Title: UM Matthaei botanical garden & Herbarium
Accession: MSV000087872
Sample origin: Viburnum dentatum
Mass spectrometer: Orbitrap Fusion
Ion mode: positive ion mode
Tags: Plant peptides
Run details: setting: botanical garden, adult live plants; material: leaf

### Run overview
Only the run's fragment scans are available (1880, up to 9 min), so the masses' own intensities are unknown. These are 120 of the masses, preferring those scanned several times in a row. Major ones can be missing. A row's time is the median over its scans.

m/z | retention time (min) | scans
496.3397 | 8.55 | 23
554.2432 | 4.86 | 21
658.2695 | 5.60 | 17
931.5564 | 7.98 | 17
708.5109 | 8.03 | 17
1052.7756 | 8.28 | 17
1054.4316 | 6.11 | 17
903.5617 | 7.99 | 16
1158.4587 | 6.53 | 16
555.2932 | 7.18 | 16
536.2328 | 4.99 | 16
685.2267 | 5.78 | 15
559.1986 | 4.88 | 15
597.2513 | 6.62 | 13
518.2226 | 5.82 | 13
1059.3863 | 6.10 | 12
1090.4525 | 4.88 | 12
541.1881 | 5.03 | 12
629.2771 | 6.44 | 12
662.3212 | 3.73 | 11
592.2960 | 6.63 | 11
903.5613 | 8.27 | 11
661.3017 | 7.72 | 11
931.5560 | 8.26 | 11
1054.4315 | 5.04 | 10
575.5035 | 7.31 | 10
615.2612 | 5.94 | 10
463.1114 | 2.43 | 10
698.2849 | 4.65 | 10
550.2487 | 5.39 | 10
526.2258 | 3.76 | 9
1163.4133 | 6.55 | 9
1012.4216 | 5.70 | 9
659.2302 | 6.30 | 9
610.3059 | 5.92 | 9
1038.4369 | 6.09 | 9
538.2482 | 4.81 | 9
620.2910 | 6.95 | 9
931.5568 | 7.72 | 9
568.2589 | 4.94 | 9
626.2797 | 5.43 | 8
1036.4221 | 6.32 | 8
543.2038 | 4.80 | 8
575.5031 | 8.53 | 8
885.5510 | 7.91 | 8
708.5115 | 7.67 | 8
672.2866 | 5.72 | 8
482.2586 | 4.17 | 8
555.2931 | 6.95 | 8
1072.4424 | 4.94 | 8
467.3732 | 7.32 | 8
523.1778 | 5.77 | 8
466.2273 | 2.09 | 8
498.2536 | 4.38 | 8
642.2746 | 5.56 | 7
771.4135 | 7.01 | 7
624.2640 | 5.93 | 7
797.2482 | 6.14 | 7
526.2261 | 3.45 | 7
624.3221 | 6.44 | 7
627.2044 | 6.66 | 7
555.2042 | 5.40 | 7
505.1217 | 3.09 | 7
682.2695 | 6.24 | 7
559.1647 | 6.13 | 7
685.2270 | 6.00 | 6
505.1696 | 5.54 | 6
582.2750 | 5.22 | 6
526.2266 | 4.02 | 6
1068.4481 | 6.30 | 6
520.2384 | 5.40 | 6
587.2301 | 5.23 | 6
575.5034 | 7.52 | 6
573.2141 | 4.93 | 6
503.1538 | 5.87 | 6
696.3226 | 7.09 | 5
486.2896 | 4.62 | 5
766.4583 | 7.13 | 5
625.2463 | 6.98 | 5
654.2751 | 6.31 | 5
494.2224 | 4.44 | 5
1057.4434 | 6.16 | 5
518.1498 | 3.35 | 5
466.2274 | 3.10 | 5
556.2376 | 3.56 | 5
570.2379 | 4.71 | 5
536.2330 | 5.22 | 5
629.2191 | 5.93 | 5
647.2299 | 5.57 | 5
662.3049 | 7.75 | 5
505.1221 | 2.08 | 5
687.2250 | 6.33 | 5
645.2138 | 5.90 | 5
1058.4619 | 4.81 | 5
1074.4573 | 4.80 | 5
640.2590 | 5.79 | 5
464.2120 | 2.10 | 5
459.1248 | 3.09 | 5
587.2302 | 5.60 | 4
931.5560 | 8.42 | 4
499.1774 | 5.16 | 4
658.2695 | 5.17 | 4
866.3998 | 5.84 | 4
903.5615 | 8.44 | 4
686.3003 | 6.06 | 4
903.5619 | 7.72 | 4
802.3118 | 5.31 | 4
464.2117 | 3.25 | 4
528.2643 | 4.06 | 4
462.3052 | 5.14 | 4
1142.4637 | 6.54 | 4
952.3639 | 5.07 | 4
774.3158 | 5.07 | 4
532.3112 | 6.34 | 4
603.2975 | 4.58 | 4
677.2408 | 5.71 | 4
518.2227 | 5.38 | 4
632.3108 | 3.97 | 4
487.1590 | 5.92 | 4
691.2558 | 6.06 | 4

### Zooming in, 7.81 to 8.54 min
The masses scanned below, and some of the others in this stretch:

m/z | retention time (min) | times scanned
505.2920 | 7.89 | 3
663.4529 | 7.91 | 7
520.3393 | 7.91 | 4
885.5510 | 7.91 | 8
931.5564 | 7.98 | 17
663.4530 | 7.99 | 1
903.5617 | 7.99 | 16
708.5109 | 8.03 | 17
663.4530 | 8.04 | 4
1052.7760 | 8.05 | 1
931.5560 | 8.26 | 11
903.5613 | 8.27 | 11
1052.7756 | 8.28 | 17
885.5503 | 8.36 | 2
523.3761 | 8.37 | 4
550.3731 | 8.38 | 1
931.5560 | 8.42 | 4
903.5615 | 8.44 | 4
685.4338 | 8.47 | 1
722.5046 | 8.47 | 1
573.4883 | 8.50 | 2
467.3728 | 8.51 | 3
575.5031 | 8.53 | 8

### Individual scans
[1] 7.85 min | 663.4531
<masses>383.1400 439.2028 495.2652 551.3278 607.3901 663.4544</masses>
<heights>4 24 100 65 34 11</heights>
Tris(2,4-di-tert-butylphenyl)phosphate, C42H63O4P, [M+H]+, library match (level 2). SMILES CC(C)(C)c1ccc(OP(=O)(Oc2ccc(C(C)(C)C)cc2C(C)(C)C)Oc2ccc(C(C)(C)C)cc2C(C)(C)C)c(C(C)(C)C)c1.
Peak assignments:
663.4544: C42H64O4P+ (precursor)
607.3901: C38H56O4P+ (C4H8 lost)
551.3278: C34H48O4P+
495.2652: C30H40O4P+
439.2028: C26H32O4P+
383.1400: C22H24O4P+

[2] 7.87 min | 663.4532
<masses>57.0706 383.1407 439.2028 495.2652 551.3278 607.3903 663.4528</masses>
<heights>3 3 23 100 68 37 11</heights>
[M+H]+ of Tris(2,4-di-tert-butylphenyl)phosphate (C42H63O4P); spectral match. CC(C)(C)c1ccc(OP(=O)(Oc2ccc(C(C)(C)C)cc2C(C)(C)C)Oc2ccc(C(C)(C)C)cc2C(C)(C)C)c(C(C)(C)C)c1 Stereochemistry is not determined.
Peak assignments:
663.4528: C42H64O4P+ (precursor)
607.3903: C38H56O4P+ (C4H8 lost)
551.3278: C34H48O4P+
495.2652: C30H40O4P+
439.2028: C26H32O4P+
383.1407: C22H24O4P+

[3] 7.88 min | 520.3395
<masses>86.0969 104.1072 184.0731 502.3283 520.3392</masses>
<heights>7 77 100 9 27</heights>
lysophosphatidylcholine; LPC 18:2; C26H50NO7P; [M+H]+.
Peak assignments:
520.3392: C26H51NO7P+ (precursor)
502.3283: C26H49NO6P+ (H2O lost)
184.0731: C5H15NO4P+
104.1072: C5H14NO+
86.0969: C5H12N+

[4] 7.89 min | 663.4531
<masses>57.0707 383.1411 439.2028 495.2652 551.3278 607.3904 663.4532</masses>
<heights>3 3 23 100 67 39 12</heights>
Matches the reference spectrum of Tris(2,4-di-tert-butylphenyl)phosphate. Formula C42H63O4P, ion [M+H]+, structure CC(C)(C)c1ccc(OP(=O)(Oc2ccc(C(C)(C)C)cc2C(C)(C)C)Oc2ccc(C(C)(C)C)cc2C(C)(C)C)c(C(C)(C)C)c1.
Peak assignments:
663.4532: C42H64O4P+ (precursor)
607.3904: C38H56O4P+ (C4H8 lost)
551.3278: C34H48O4P+
495.2652: C30H40O4P+
439.2028: C26H32O4P+
383.1411: C22H24O4P+

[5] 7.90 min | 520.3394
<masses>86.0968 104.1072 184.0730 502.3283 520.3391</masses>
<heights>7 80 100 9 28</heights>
Lipid: LPC 18:2 (C26H50NO7P, [M+H]+). Double-bond position and branching are not determined.
Peak assignments:
520.3391: C26H51NO7P+ (precursor)
502.3283: C26H49NO6P+ (H2O lost)
184.0730: C5H15NO4P+
104.1072: C5H14NO+
86.0968: C5H12N+

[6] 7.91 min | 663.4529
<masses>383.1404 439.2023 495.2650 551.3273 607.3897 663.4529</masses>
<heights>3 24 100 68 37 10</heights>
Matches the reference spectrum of Tris(2,4-di-tert-butylphenyl)phosphate. Formula C42H63O4P, ion [M+H]+, structure CC(C)(C)c1ccc(OP(=O)(Oc2ccc(C(C)(C)C)cc2C(C)(C)C)Oc2ccc(C(C)(C)C)cc2C(C)(C)C)c(C(C)(C)C)c1. No standard was run, so an isomer is possible.
Peak assignments:
663.4529: C42H64O4P+ (precursor)
607.3897: C38H56O4P+ (C4H8 lost)
551.3273: C34H48O4P+
495.2650: C30H40O4P+
439.2023: C26H32O4P+
383.1404: C22H24O4P+

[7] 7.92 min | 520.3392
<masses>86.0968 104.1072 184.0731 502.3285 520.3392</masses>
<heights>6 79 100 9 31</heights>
Fragments are those of a lysophosphatidylcholine. Mass fits LPC 18:2, C26H50NO7P, as [M+H]+. The chain is known only by its carbons and double bonds.
Peak assignments:
520.3392: C26H51NO7P+ (precursor)
502.3285: C26H49NO6P+ (H2O lost)
184.0731: C5H15NO4P+
104.1072: C5H14NO+
86.0968: C5H12N+

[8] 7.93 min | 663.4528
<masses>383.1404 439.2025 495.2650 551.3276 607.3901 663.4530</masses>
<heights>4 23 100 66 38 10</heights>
[M+H]+, C42H63O4P, CC(C)(C)c1ccc(OP(=O)(Oc2ccc(C(C)(C)C)cc2C(C)(C)C)Oc2ccc(C(C)(C)C)cc2C(C)(C)C)c(C(C)(C)C)c1, Tris(2,4-di-tert-butylphenyl)phosphate [level 2] A positional isomer or stereoisomer could give the same spectrum.
Peak assignments:
663.4530: C42H64O4P+ (precursor)
607.3901: C38H56O4P+ (C4H8 lost)
551.3276: C34H48O4P+
495.2650: C30H40O4P+
439.2025: C26H32O4P+
383.1404: C22H24O4P+

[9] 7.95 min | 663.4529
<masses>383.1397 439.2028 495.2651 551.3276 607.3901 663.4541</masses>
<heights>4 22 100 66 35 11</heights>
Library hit: Tris(2,4-di-tert-butylphenyl)phosphate; C42H63O4P; [M+H]+; CC(C)(C)c1ccc(OP(=O)(Oc2ccc(C(C)(C)C)cc2C(C)(C)C)Oc2ccc(C(C)(C)C)cc2C(C)(C)C)c(C(C)(C)C)c1.
Peak assignments:
663.4541: C42H64O4P+ (precursor)
607.3901: C38H56O4P+ (C4H8 lost)
551.3276: C34H48O4P+
495.2651: C30H40O4P+
439.2028: C26H32O4P+
383.1397: C22H24O4P+

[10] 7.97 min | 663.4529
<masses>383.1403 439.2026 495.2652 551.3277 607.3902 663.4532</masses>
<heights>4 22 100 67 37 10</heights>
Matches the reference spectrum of Tris(2,4-di-tert-butylphenyl)phosphate. Formula C42H63O4P, ion [M+H]+, structure c1cc(OP(=O)(Oc2ccc(C(C)(C)C)cc2C(C)(C)C)Oc2ccc(C(C)(C)C)cc2C(C)(C)C)c(C(C)(C)C)cc1C(C)(C)C.
Peak assignments:
663.4532: C42H64O4P+ (precursor)
607.3902: C38H56O4P+ (C4H8 lost)
551.3277: C34H48O4P+
495.2652: C30H40O4P+
439.2026: C26H32O4P+
383.1403: C22H24O4P+

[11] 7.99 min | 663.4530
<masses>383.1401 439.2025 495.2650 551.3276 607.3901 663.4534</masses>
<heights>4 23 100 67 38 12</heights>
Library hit: Tris(2,4-di-tert-butylphenyl)phosphate; C42H63O4P; [M+H]+; CC(C)(C)c1ccc(OP(=O)(Oc2ccc(C(C)(C)C)cc2C(C)(C)C)Oc2ccc(C(C)(C)C)cc2C(C)(C)C)c(C(C)(C)C)c1.
Peak assignments:
663.4534: C42H64O4P+ (precursor)
607.3901: C38H56O4P+ (C4H8 lost)
551.3276: C34H48O4P+
495.2650: C30H40O4P+
439.2025: C26H32O4P+
383.1401: C22H24O4P+

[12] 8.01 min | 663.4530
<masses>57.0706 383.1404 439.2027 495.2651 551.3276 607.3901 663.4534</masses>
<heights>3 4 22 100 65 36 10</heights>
Level 2: Tris(2,4-di-tert-butylphenyl)phosphate | C42H63O4P | [M+H]+ | CC(C)(C)c1ccc(OP(=O)(Oc2ccc(C(C)(C)C)cc2C(C)(C)C)Oc2ccc(C(C)(C)C)cc2C(C)(C)C)c(C(C)(C)C)c1.
Peak assignments:
663.4534: C42H64O4P+ (precursor)
607.3901: C38H56O4P+ (C4H8 lost)
551.3276: C34H48O4P+
495.2651: C30H40O4P+
439.2027: C26H32O4P+
383.1404: C22H24O4P+

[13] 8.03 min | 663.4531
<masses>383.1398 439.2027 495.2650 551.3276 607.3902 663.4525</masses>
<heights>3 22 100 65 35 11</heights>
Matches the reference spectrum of Tris(2,4-di-tert-butylphenyl)phosphate. Formula C42H63O4P, ion [M+H]+, structure CC(C)(C)c1ccc(OP(=O)(Oc2ccc(C(C)(C)C)cc2C(C)(C)C)Oc2ccc(C(C)(C)C)cc2C(C)(C)C)c(C(C)(C)C)c1.
Peak assignments:
663.4525: C42H64O4P+ (precursor)
607.3902: C38H56O4P+ (C4H8 lost)
551.3276: C34H48O4P+
495.2650: C30H40O4P+
439.2027: C26H32O4P+
383.1398: C22H24O4P+

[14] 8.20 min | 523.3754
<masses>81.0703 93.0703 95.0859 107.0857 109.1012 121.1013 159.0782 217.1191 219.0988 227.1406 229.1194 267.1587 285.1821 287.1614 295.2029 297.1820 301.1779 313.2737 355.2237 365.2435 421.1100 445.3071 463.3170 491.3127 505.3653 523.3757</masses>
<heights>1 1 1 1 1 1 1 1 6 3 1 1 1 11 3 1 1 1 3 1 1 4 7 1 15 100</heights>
Tentative composition C32H52NaO4+. (p = 0.59).
Peak assignments:
523.3757: C32H52NaO4+ (precursor)
505.3653: C32H50NaO3+ (H2O lost)
355.2237: C21H32NaO3+
313.2737: C19H37O3+
301.1779: C17H26NaO3+
297.1820: C18H26NaO2+
295.2029: C19H28NaO+
287.1614: C16H24NaO3+
285.1821: C17H26NaO2+
267.1587: C15H23O4+
229.1194: C13H18NaO2+
227.1406: C14H20NaO+
219.0988: C11H16NaO3+
121.1013: C9H13+
95.0859: C7H11+
93.0703: C7H9+
81.0703: C6H9+

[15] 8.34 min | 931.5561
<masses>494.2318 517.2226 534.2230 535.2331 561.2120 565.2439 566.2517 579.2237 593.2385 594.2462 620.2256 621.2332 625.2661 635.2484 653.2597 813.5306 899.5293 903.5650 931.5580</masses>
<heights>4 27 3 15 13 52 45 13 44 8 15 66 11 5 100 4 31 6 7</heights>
Tentative composition C56H75N4O8+. (p = 0.54).
Chance of each structure for C56H74N4O8 [M+H]+:
16% C=CC1=C(C)C2=NC1=CC1=NC(=C(CC)C1=CO)C=C1N=C3C(=C1C)C(=O)OC(OC)(C(=O)OC)C3=C1NC(=C2)C(C)C1CCC(=O)OCC=C(C)CCCC(C)CCCC(C)CCCC(C)C
13% C=CC1=C(C)C2=NC1=CC1=NC(=C(CC)C1=CO)C=C1N=C(C(C(=O)OC)=C1C)C(C(=O)C(=O)OC)=C1NC(=C2)C(C)C1CCC(=O)OCC=C(C)CCCC(C)CCCC(C)CCCC(C)C
71% something else
Peak assignments:
931.5580: C56H75N4O8+ (precursor)
903.5650: C55H75N4O7+ (CO lost)
653.2597: C36H37N4O8+
635.2484: C36H35N4O7+
625.2661: C35H37N4O7+
621.2332: C35H33N4O7+
620.2256: C35H32N4O7+•
593.2385: C34H33N4O6+
579.2237: C33H31N4O6+
566.2517: C30H36N3O8+
565.2439: C33H33N4O5+
561.2120: C33H29N4O5+

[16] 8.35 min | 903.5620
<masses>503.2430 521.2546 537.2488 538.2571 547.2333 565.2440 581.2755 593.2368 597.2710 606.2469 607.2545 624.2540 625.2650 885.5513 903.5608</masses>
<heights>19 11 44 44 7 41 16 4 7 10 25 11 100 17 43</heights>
[M+H]+ of C55H74N4O7; a weak lead is C=Cc1c(C)c2cc3nc(c4c5nc(cc6[nH]c(cc1[nH]2)c(C)c6CC)C(C)=C5C(=O)OC4(O)C(=O)OC)C(CCC(=O)OCC=C(C)CCCC(C)CCCC(C)CCCC(C)C)C3C or something close to it. (p = 0.63).
Peak assignments:
903.5608: C55H75N4O7+ (precursor)
885.5513: C55H73N4O6+ (H2O lost)
625.2650: C35H37N4O7+
607.2545: C35H35N4O6+
606.2469: C35H34N4O6+•
597.2710: C34H37N4O6+
581.2755: C34H37N4O5+
565.2440: C33H33N4O5+
547.2333: C33H31N4O4+
538.2571: C29H36N3O7+
537.2488: C32H33N4O4+

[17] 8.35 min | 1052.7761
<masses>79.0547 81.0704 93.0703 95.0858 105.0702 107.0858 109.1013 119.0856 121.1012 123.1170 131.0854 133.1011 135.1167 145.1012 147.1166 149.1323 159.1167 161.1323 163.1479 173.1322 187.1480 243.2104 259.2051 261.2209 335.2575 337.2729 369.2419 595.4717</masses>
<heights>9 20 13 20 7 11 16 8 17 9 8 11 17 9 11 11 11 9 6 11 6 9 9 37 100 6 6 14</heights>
By mass alone: 173.1322 C13H17+, 163.1479 C12H19+, 161.1323 C12H17+, 159.1167 C12H15+, 149.1323 C11H17+, 147.1166 C11H15+, 145.1012 C11H13+, 135.1167 C10H15+, 133.1011 C10H13+, 131.0854 C10H11+, 123.1170 C9H15+, 121.1012 C9H13+, 119.0856 C9H11+, 109.1013 C8H13+, 107.0858 C8H11+, 105.0702 C8H9+, 95.0858 C7H11+, 93.0703 C7H9+, 81.0704 C6H9+, 79.0547 C6H7+.

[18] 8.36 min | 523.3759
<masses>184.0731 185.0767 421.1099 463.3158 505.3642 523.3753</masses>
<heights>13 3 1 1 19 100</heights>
Formula candidates: C27H56O7P+ 0.29.

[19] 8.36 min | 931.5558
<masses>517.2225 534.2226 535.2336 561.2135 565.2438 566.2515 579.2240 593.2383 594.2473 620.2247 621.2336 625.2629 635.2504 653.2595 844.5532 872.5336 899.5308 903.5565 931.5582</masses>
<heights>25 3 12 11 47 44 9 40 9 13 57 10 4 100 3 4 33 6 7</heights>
Tentative composition C56H75N4O8+. (p = 0.54).
Chance of each structure for C56H74N4O8 [M+H]+:
16% C=CC1=C(C)C2=NC1=CC1=NC(=C(CC)C1=CO)C=C1N=C3C(=C1C)C(=O)OC(OC)(C(=O)OC)C3=C1NC(=C2)C(C)C1CCC(=O)OCC=C(C)CCCC(C)CCCC(C)CCCC(C)C
13% C=CC1=C(C)C2=NC1=CC1=NC(=C(CC)C1=CO)C=C1N=C(C(C(=O)OC)=C1C)C(C(=O)C(=O)OC)=C1NC(=C2)C(C)C1CCC(=O)OCC=C(C)CCCC(C)CCCC(C)CCCC(C)C
71% something else
Peak assignments:
931.5582: C56H75N4O8+ (precursor)
899.5308: C55H71N4O7+ (CH4O lost)
653.2595: C36H37N4O8+
621.2336: C35H33N4O7+
593.2383: C34H33N4O6+
579.2240: C33H31N4O6+
566.2515: C30H36N3O8+
565.2438: C33H33N4O5+
561.2135: C33H29N4O5+

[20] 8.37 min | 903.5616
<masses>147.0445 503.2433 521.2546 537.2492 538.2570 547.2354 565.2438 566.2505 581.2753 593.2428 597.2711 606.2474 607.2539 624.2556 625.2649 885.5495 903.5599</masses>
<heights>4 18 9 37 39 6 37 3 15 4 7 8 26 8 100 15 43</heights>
[M+H]+ of C55H74N4O7; a weak lead is C=Cc1c(C)c2cc3nc(c4c5nc(cc6[nH]c(cc1[nH]2)c(C)c6CC)C(C)=C5C(=O)OC4(O)C(=O)OC)C(CCC(=O)OCC=C(C)CCCC(C)CCCC(C)CCCC(C)C)C3C or something close to it. (p = 0.63). Likely class: Tetrapyrroles and derivatives.
Peak assignments:
903.5599: C55H75N4O7+ (precursor)
625.2649: C35H37N4O7+
607.2539: C35H35N4O6+
597.2711: C34H37N4O6+
581.2753: C34H37N4O5+
565.2438: C33H33N4O5+
547.2354: C33H31N4O4+
538.2570: C29H36N3O7+
537.2492: C32H33N4O4+
147.0445: C9H7O2+

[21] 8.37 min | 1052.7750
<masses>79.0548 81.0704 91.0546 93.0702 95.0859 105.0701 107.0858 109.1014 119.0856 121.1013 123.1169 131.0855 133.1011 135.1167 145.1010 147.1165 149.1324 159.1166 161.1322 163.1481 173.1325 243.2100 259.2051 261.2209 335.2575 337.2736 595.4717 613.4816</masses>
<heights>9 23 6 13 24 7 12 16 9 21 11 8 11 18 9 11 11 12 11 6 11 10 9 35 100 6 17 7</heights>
By mass alone: 173.1325 C13H17+, 163.1481 C12H19+, 161.1322 C12H17+, 159.1166 C12H15+, 149.1324 C11H17+, 147.1165 C11H15+, 145.1010 C11H13+, 135.1167 C10H15+, 133.1011 C10H13+, 131.0855 C10H11+, 123.1169 C9H15+, 121.1013 C9H13+, 119.0856 C9H11+, 109.1014 C8H13+, 107.0858 C8H11+, 105.0701 C8H9+, 95.0859 C7H11+, 93.0702 C7H9+, 91.0546 C7H7+, 81.0704 C6H9+, 79.0548 C6H7+.

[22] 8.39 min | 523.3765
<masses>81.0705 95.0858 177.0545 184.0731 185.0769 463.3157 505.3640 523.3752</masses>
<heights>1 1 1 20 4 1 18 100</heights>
Formula candidates: C27H56O7P+ 0.35.

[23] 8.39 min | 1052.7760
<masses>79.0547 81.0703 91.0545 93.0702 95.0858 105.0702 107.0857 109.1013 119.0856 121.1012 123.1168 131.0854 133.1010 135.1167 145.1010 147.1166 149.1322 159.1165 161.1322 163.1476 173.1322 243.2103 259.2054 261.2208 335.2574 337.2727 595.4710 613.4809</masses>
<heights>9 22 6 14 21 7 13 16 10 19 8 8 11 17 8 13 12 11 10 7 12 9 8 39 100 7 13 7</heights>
By mass alone: 173.1322 C13H17+, 161.1322 C12H17+, 159.1165 C12H15+, 149.1322 C11H17+, 147.1166 C11H15+, 145.1010 C11H13+, 135.1167 C10H15+, 133.1010 C10H13+, 131.0854 C10H11+, 123.1168 C9H15+, 121.1012 C9H13+, 119.0856 C9H11+, 109.1013 C8H13+, 107.0857 C8H11+, 105.0702 C8H9+, 95.0858 C7H11+, 93.0702 C7H9+, 91.0545 C7H7+, 81.0703 C6H9+, 79.0547 C6H7+.

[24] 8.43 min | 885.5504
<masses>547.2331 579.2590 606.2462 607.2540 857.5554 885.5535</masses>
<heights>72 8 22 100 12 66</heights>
[M+H]+ of C55H72N4O6; a weak lead is Pheophytin-b, C=Cc1c(C)c2cc3nc(c4c5[nH]c(cc6nc(cc1[nH]2)C(C=O)=C6CC)c(C)c5C(=O)C4C(=O)OC)C(CCC(=O)OCC=C(C)CCCC(C)CCCC(C)CCCC(C)C)C3C or something close to it. (p = 0.67). Likely class: Tetrapyrroles and derivatives.
Peak assignments:
885.5535: C55H73N4O6+ (precursor)
857.5554: C54H73N4O5+ (CO lost)
607.2540: C35H35N4O6+
606.2462: C35H34N4O6+•
579.2590: C34H35N4O5+
547.2331: C33H31N4O4+

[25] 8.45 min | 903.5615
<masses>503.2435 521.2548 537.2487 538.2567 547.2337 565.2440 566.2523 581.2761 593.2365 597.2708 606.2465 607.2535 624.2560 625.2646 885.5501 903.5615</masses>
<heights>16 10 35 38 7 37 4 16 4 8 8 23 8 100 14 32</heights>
[M+H]+ of C55H74N4O7; a weak lead is C=Cc1c(C)c2cc3nc(c4c5nc(cc6[nH]c(cc1[nH]2)c(C)c6CC)C(C)=C5C(=O)OC4(O)C(=O)OC)C(CCC(=O)OCC=C(C)CCCC(C)CCCC(C)CCCC(C)C)C3C or something close to it. (p = 0.63). Likely class: Tetrapyrroles and derivatives.
Peak assignments:
903.5615: C55H75N4O7+ (precursor)
885.5501: C55H73N4O6+ (H2O lost)
625.2646: C35H37N4O7+
607.2535: C35H35N4O6+
597.2708: C34H37N4O6+
581.2761: C34H37N4O5+
565.2440: C33H33N4O5+
547.2337: C33H31N4O4+
538.2567: C29H36N3O7+
537.2487: C32H33N4O4+

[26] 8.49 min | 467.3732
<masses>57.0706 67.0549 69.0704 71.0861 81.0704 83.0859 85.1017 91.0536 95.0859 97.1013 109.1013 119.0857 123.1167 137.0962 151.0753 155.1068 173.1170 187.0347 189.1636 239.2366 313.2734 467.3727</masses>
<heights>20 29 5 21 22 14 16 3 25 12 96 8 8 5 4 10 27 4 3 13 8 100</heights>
Tentative composition C28H51O5+. (p = 0.81).
Peak assignments:
467.3727: C28H51O5+ (precursor)
313.2734: C19H37O3+
239.2366: C16H31O+
173.1170: C9H17O3+
155.1068: C9H15O2+
151.0753: C9H11O2+
137.0962: C9H13O+
123.1167: C9H15+
119.0857: C9H11+
109.1013: C8H13+
97.1013: C7H13+
95.0859: C7H11+
85.1017: C6H13+
83.0859: C6H11+
81.0704: C6H9+
71.0861: C5H11+
69.0704: C5H9+
67.0549: C5H7+
57.0706: C4H9+

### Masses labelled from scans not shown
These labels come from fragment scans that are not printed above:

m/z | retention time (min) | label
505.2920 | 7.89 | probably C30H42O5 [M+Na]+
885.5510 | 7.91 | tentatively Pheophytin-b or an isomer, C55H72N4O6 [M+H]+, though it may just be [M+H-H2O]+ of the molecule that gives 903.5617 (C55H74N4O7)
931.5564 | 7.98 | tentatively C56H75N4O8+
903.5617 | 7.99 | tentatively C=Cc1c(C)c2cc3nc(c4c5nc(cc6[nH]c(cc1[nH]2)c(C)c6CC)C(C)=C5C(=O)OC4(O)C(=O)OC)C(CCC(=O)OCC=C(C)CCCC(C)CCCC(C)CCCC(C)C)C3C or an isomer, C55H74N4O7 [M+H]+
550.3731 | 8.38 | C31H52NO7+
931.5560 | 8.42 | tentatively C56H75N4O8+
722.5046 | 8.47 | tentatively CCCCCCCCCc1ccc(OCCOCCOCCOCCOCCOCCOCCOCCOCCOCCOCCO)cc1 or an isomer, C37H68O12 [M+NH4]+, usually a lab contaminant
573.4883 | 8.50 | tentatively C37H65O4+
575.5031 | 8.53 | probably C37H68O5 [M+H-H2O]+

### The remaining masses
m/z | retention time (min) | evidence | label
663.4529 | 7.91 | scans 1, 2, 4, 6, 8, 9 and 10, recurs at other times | putatively Tris(2,4-di-tert-butylphenyl)phosphate, C42H63O4P [M+H]+, usually a lab contaminant (perhaps background, or a peak's tail)
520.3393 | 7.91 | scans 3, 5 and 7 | LPC 18:2, C26H50NO7P [M+H]+
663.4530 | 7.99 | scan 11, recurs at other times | putatively Tris(2,4-di-tert-butylphenyl)phosphate, C42H63O4P [M+H]+, usually a lab contaminant (perhaps background, or a peak's tail)
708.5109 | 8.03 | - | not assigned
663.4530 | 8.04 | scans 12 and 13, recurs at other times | putatively Tris(2,4-di-tert-butylphenyl)phosphate, C42H63O4P [M+H]+, usually a lab contaminant (perhaps background, or a peak's tail)
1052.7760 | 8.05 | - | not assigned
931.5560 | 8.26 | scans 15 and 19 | tentatively C56H75N4O8+
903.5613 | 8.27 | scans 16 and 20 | tentatively C=Cc1c(C)c2cc3nc(c4c5nc(cc6[nH]c(cc1[nH]2)c(C)c6CC)C(C)=C5C(=O)OC4(O)C(=O)OC)C(CCC(=O)OCC=C(C)CCCC(C)CCCC(C)CCCC(C)C)C3C or an isomer, C55H74N4O7 [M+H]+
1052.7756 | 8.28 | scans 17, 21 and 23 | not assigned
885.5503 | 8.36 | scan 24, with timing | tentatively Pheophytin-b or an isomer, C55H72N4O6 [M+H]+, though it may just be [M+H-H2O]+ of the molecule that gives 903.5615 (C55H74N4O7)
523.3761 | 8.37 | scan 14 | tentatively C32H52NaO4+
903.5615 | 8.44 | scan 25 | tentatively C=Cc1c(C)c2cc3nc(c4c5nc(cc6[nH]c(cc1[nH]2)c(C)c6CC)C(C)=C5C(=O)OC4(O)C(=O)OC)C(CCC(=O)OCC=C(C)CCCC(C)CCCC(C)CCCC(C)C)C3C or an isomer, C55H74N4O7 [M+H]+
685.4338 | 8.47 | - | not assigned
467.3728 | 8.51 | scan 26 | tentatively C28H51O5+